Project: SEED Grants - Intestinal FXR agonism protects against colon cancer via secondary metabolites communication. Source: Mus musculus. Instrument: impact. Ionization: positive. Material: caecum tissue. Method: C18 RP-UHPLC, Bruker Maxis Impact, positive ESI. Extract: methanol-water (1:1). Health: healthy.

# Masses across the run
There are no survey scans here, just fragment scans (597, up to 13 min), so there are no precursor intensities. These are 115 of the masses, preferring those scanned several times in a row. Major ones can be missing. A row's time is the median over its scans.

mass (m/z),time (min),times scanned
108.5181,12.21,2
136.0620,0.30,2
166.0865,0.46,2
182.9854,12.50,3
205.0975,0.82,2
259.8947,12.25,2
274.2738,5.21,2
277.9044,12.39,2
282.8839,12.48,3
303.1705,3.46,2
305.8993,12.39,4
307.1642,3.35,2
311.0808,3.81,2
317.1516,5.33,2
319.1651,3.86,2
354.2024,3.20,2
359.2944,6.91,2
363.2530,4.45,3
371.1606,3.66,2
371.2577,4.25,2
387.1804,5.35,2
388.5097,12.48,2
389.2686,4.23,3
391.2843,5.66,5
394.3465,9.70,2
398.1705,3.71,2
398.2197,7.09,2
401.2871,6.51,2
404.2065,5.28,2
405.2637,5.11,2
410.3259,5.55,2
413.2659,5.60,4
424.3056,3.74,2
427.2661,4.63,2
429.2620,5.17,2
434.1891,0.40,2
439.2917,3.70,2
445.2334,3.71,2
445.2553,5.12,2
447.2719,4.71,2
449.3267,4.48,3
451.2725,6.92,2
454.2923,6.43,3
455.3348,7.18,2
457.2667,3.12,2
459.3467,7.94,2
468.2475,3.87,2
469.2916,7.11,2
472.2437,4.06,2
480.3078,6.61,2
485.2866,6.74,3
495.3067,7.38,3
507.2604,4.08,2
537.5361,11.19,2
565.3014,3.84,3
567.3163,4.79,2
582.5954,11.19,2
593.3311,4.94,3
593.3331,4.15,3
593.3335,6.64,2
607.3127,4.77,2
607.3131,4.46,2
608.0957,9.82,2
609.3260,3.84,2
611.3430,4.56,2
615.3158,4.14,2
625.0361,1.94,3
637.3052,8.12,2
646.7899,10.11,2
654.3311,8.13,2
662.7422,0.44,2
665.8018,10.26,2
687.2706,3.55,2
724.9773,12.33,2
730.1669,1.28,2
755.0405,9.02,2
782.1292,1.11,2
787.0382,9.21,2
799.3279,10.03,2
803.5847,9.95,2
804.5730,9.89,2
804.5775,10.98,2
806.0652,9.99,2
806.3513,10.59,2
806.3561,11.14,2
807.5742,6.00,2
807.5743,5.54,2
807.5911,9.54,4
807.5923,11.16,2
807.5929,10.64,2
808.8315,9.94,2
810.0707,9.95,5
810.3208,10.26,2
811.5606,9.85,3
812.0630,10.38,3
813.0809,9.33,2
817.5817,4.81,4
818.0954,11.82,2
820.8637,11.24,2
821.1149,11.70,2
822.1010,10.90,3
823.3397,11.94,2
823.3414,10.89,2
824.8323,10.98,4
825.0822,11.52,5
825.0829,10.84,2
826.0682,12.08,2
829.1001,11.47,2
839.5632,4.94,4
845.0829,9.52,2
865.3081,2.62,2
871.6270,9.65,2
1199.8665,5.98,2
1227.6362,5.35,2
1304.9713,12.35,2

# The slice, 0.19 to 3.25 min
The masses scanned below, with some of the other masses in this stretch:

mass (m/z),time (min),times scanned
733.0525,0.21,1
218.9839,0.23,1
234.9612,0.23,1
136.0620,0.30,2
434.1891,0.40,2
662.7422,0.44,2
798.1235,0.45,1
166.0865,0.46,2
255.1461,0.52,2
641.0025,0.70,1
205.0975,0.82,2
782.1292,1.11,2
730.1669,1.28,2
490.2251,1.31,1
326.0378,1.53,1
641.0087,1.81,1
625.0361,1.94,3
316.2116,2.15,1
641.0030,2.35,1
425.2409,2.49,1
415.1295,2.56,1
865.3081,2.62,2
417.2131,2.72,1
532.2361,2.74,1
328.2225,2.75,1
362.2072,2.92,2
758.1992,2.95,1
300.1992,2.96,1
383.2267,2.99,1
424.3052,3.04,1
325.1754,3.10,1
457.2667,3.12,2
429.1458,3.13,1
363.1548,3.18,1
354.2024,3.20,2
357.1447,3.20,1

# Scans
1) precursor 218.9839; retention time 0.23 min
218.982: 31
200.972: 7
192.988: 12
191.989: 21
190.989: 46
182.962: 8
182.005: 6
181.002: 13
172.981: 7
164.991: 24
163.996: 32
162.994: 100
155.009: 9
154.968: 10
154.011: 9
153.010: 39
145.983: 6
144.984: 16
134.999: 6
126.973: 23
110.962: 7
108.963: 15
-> Tentative composition C11H4ClO3+.

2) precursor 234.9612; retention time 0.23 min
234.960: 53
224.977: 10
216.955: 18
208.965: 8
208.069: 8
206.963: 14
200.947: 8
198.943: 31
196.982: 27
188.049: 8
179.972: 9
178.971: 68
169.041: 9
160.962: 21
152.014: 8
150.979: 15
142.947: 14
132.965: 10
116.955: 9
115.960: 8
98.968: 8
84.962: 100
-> Reads as inorganic or metal-containing ion. A better scan would help confirm this. (p = 0.78)

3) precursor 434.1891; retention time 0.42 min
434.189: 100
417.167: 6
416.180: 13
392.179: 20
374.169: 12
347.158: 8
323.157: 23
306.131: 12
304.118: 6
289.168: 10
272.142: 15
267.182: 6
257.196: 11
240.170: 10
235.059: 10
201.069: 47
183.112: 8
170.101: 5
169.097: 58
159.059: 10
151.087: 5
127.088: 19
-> Likely formula C17H31N5O4S2 ([M+H]+, ion C17H32N5O4S2+). (p = 0.84). Likely class: Carboxylic acids and derivatives.
Peak formulas, by exact mass: 151.087 = C8H11N2O+ | 159.059 = C6H11N2OS+ | 169.097 = C8H13N2O2+ | 183.112 = C9H15N2O2+ | 201.069 = C8H13N2O2S+ | 240.170 = C12H22N3O2+ | 267.182 = C13H23N4O2+ | 272.142 = C12H22N3O2S+ | 306.131 = C12H24N3O2S2+ | 323.157 = C12H27N4O2S2+ | 347.158 = C14H27N4O2S2+ | 374.169 = C15H28N5O2S2+ | 392.179 = C15H30N5O3S2+ | 416.180 = C17H30N5O3S2+ | 434.189 = precursor

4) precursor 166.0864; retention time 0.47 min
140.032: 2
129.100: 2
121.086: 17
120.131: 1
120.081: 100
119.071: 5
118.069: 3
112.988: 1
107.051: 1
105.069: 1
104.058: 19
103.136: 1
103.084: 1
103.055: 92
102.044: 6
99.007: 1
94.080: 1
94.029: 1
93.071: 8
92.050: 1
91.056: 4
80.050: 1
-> [M+H]+ of C9H11NO2, probably Phenylalanine, NC(Cc1ccccc1)C(=O)O. (p = 0.88). Likely class: Carboxylic acids and derivatives. A better scan would help confirm this.
Peak formulas, by exact mass: 103.055 = C8H7+ | 120.081 = C8H10N+ phenylalanine immonium
Structure candidates for C9H11NO2 [M+H]+, most likely first: 0.88 Phenylalanine, NC(Cc1ccccc1)C(=O)O | 0.12 something else

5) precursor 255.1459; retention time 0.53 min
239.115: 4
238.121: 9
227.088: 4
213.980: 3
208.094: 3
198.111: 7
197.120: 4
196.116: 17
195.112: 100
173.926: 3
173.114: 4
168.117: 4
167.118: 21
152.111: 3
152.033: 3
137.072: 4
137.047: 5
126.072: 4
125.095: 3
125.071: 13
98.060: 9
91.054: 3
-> Ion formula C11H19N4O3+; adduct and structure open. (p = 0.99).
Peak formulas, by exact mass: 98.060 = C5H8NO+ | 125.071 = C6H9N2O+ | 167.118 = C9H15N2O+ | 195.112 = C10H15N2O2+
Structure candidates for C11H18N4O3 [M+H]+, most likely first: 0.12 NC(O)=NCCCC1NC(=O)C2CCCN2C1=O (in silico) | 0.88 something else

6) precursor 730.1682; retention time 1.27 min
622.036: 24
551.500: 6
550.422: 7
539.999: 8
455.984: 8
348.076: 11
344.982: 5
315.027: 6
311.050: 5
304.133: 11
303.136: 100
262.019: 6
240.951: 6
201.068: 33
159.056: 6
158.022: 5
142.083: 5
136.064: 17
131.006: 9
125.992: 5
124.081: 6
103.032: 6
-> Tentative composition C23H38N7O14P2S+. (p = 0.56).
Peak formulas, by exact mass: 103.032 = C3H7N2S+ | 539.999 = C14H16N5O12P2S+
Structure candidates for C23H37N7O14P2S [M+H]+, most likely first: 0.40 3'-dephospho-acetyl-coenzyme A, CC(=O)SCCNC(=O)CCNC(=O)C(O)C(C)(C)COP(=O)(O)OP(=O)(O)OCC1OC(n2cnc3c(N)ncnc32)C(O)C1O | 0.60 something else

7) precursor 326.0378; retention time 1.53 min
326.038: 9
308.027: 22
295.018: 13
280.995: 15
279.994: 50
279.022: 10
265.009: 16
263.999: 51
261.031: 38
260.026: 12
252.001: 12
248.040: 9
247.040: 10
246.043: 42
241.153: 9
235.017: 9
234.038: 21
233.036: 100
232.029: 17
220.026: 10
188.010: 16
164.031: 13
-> [M+H]+ of C11H11N5O3S2, probably Urothion, CSc1c(C(O)CO)sc2nc3nc(N)[nH]c(=O)c3nc12.

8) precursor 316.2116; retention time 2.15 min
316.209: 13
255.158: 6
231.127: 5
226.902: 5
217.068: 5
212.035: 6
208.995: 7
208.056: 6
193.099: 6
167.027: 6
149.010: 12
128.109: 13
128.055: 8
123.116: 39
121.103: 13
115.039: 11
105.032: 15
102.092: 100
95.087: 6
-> Tentative composition C16H30NO5+. (p = 0.56).
Peak formulas, by exact mass: 95.087 = C7H11+ | 102.092 = C5H12NO+ | 115.039 = C5H7O3+ | 123.116 = C9H15+ | 316.209 = precursor
Structure candidates for C16H29NO5 [M+H]+, most likely first: 0.13 COC(=O)CCC(=O)OCCN1C(C)(C)CC(O)CC1(C)C | 0.87 something else

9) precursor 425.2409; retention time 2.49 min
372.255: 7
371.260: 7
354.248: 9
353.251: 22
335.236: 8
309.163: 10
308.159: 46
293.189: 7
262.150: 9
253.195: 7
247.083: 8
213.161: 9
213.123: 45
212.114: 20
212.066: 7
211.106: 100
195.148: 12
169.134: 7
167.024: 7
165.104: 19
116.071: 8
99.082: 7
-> Tentative composition C20H33N4O6+. A better scan would help confirm this.

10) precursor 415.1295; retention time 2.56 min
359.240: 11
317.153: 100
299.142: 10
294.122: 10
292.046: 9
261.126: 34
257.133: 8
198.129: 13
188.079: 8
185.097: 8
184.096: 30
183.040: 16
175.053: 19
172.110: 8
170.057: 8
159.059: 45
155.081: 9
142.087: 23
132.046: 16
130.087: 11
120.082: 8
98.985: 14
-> Tentative composition C14H28N2O8PS+. (p = 0.59).
Peak formulas, by exact mass: 142.087 = C7H12NO2+ | 155.081 = C7H11N2O2+ | 159.059 = C6H11N2OS+ | 170.057 = C4H13NO4P+ | 184.096 = C9H14NO3+ | 198.129 = C14H16N+ | 257.133 = C10H26O3PS+ | 317.153 = C14H25N2O4S+
Structure candidates for C14H27N2O8PS [M+H]+, most likely first: 0.13 CCC(=O)SCCNC(=O)CCNC(=O)C(O)C(C)(C)COP(=O)(O)O | 0.09 CC(=O)SCCCNC(=O)CCNC(=O)C(O)C(C)(C)COP(=O)(O)O (in silico) | 0.78 something else

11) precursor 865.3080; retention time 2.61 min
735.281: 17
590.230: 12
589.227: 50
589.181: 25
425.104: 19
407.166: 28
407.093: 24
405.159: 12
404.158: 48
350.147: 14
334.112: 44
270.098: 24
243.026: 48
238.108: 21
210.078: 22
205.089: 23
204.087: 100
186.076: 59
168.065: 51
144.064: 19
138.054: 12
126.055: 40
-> Low-mass fragments fit 168.065 C8H10NO3+, 126.055 C6H8NO2+. Formula: undetermined. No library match.

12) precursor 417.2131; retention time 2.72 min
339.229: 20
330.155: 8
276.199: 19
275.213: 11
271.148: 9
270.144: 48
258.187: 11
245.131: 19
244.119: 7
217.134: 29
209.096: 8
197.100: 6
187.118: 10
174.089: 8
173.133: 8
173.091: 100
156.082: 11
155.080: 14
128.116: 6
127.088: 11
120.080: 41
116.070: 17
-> Likely formula C21H28N4O5 ([M+H]+, ion C21H29N4O5+).

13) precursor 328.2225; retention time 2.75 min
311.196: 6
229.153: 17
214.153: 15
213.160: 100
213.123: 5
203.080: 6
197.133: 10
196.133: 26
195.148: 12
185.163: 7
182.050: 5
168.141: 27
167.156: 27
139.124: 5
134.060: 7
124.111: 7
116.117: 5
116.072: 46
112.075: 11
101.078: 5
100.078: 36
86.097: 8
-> Likely formula C16H29N3O4 ([M+H]+, ion C16H30N3O4+). A better scan would help confirm this. (p = 0.73).
Peak formulas, by exact mass: 86.097 = C5H12N+ | 112.075 = C6H10NO+ | 116.072 = C5H10NO2+ | 134.060 = C8H8NO+ | 139.124 = C8H15N2+ | 196.133 = C11H18NO2+ | 197.133 = C15H17+ | 213.123 = C10H17N2O3+ | 213.160 = C11H21N2O2+ | 311.196 = C16H27N2O4+

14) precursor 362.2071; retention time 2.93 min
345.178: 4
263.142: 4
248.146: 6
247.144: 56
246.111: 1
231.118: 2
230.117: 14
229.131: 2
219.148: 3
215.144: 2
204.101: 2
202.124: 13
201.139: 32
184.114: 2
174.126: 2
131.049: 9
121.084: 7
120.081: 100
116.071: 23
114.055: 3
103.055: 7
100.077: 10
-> Tentatively Val-Phe-Pro, CC(C)C(N)C(=O)NC(Cc1ccccc1)C(=O)N1CCCC1C(=O)O or a related isomer (C19H27N3O4, [M+H]+). (p = 0.52). Likely class: Carboxylic acids and derivatives.
Peak formulas, by exact mass: 100.077 = C5H10NO+ | 116.071 = C5H10NO2+ | 120.081 = C8H10N+ | 131.049 = C9H7O+ | 201.139 = C13H17N2+ | 230.117 = C14H16NO2+ | 247.144 = C14H19N2O2+
Structure candidates for C19H27N3O4 [M+H]+, most likely first: 0.07 Val-Phe-Pro, CC(C)C(N)C(=O)NC(Cc1ccccc1)C(=O)N1CCCC1C(=O)O | 0.05 Phe-Val-Pro, CC(C)C(NC(=O)C(N)Cc1ccccc1)C(=O)N1CCCC1C(=O)O | 0.88 something else

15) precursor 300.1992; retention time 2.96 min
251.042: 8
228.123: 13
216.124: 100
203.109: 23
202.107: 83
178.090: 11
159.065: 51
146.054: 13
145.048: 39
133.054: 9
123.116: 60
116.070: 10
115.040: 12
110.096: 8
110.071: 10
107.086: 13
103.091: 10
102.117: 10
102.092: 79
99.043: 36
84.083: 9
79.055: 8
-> Reads as magnesium adduct ion (MgC12H31NO4Na+). (p = 0.56)

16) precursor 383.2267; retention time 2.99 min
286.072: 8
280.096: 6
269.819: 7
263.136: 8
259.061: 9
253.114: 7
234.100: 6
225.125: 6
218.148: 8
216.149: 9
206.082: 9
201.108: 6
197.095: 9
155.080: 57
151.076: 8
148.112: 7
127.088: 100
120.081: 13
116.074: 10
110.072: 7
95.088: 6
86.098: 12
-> Low-mass fragments fit 151.076 C9H11O2+, 148.112 C10H14N+, 120.081 C8H10N+, 110.072 C5H8N3+. Formula: undetermined. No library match.

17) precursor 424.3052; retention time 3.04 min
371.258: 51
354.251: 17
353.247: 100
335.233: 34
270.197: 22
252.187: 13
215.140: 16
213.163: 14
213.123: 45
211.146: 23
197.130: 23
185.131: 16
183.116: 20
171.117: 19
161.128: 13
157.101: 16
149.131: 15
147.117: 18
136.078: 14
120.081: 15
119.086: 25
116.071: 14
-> Likely formula C24H38O5 ([M+NH4]+, ion C24H42NO5+).

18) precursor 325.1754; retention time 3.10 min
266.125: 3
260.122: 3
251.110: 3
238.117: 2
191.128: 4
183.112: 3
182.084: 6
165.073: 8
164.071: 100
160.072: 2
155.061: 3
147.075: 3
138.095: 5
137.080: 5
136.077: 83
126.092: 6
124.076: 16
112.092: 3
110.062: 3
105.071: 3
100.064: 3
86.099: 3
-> Likely formula C16H24N2O5 ([M+H]+, ion C16H25N2O5+). A better scan would help confirm this. (p = 0.75).
Peak formulas, by exact mass: 124.076 = C7H10NO+ | 126.092 = C7H12NO+ | 136.077 = C8H10NO+ | 164.071 = C9H10NO2+

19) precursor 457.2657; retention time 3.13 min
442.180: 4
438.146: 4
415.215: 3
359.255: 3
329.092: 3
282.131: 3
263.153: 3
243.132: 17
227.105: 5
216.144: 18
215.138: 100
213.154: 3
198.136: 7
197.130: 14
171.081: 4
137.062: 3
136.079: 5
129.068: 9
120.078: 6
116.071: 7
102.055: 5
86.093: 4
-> Tentative composition C21H37N4O7+. A better scan would help confirm this. (p = 0.77).
Peak formulas, by exact mass: 102.055 = C4H8NO2+ | 116.071 = C5H10NO2+ | 215.138 = C10H19N2O3+

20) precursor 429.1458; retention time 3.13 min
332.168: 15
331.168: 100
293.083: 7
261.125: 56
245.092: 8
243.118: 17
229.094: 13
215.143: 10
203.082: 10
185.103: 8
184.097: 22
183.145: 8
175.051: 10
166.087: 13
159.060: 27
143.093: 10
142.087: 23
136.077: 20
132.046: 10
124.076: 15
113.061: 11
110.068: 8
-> Low-mass fragments fit 166.087 C9H12NO2+, 142.087 C7H12NO2+, 124.076 C7H10NO+. Formula: undetermined. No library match.

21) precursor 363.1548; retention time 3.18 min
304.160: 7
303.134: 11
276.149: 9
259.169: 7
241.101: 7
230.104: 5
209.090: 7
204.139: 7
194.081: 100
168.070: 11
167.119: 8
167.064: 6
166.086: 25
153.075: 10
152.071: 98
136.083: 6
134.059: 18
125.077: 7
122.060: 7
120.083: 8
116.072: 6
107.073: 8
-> Likely formula C18H22N2O6 ([M+H]+, ion C18H23N2O6+). (p = 0.73).
Peak formulas, by exact mass: 122.060 = C7H8NO+ | 134.059 = C8H8NO+ | 152.071 = C8H10NO2+ | 166.086 = C9H12NO2+ | 167.119 = C9H15N2O+ | 194.081 = C10H12NO3+ | 204.139 = C13H18NO+ | 259.169 = C17H23O2+ | 303.134 = C16H19N2O4+
Structure candidates for C18H22N2O6 [M+H]+, most likely first: 0.06 CC(=O)OCc1c(COc2c(C)ncc(CO)c2CO)cnc(C)c1O (in silico) | 0.05 CC(=O)OCc1cnc(C)c(O)c1COc1c(C)ncc(CO)c1CO (in silico) | 0.89 something else

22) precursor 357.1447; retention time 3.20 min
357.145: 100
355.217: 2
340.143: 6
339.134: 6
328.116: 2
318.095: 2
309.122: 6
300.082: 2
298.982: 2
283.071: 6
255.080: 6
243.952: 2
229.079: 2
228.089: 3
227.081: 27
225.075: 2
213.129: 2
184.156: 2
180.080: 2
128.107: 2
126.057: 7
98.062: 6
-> Neutral losses: H2O to 339.134. Low-mass fragments fit 128.107 C7H14NO+. Formula: undetermined. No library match.

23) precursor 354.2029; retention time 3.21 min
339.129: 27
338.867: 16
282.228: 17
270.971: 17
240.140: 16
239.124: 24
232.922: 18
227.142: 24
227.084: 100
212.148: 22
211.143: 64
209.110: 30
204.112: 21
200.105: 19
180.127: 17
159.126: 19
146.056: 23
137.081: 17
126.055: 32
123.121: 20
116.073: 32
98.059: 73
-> Tentative composition C17H28N3O5+. A better scan would help confirm this.

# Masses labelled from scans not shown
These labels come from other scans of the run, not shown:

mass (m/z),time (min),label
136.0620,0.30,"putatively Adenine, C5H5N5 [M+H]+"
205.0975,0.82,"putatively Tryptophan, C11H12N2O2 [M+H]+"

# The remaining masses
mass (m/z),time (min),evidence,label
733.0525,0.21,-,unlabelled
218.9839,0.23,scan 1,tentatively C11H4ClO3+
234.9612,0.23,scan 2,probably an inorganic or metal-containing ion
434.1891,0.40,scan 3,probably C17H31N5O4S2 [M+H]+
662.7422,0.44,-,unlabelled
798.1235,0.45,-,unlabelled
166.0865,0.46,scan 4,"likely Phenylalanine, C9H11NO2 [M+H]+"
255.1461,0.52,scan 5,C11H19N4O3+
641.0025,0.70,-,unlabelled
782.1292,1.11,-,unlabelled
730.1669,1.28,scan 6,tentatively C23H38N7O14P2S+
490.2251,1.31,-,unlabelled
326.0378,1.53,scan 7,"likely Urothion, C11H11N5O3S2 [M+H]+"
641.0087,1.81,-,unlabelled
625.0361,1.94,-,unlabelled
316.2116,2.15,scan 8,tentatively C16H30NO5+
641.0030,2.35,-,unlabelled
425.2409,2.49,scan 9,tentatively C20H33N4O6+
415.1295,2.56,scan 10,tentatively C14H28N2O8PS+
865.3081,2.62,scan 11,unlabelled
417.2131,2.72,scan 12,probably C21H28N4O5 [M+H]+
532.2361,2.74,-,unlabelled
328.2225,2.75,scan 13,probably C16H29N3O4 [M+H]+
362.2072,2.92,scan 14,"tentatively Val-Phe-Pro or an isomer, C19H27N3O4 [M+H]+"
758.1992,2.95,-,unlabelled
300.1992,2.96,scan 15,probably a magnesium adduct ion
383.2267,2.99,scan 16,unlabelled
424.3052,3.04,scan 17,probably C24H38O5 [M+NH4]+
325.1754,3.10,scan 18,probably C16H24N2O5 [M+H]+
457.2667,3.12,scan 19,tentatively C21H37N4O7+
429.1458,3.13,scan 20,unlabelled
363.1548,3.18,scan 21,probably C18H22N2O6 [M+H]+
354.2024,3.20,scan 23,tentatively C17H28N3O5+
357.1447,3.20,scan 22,unlabelled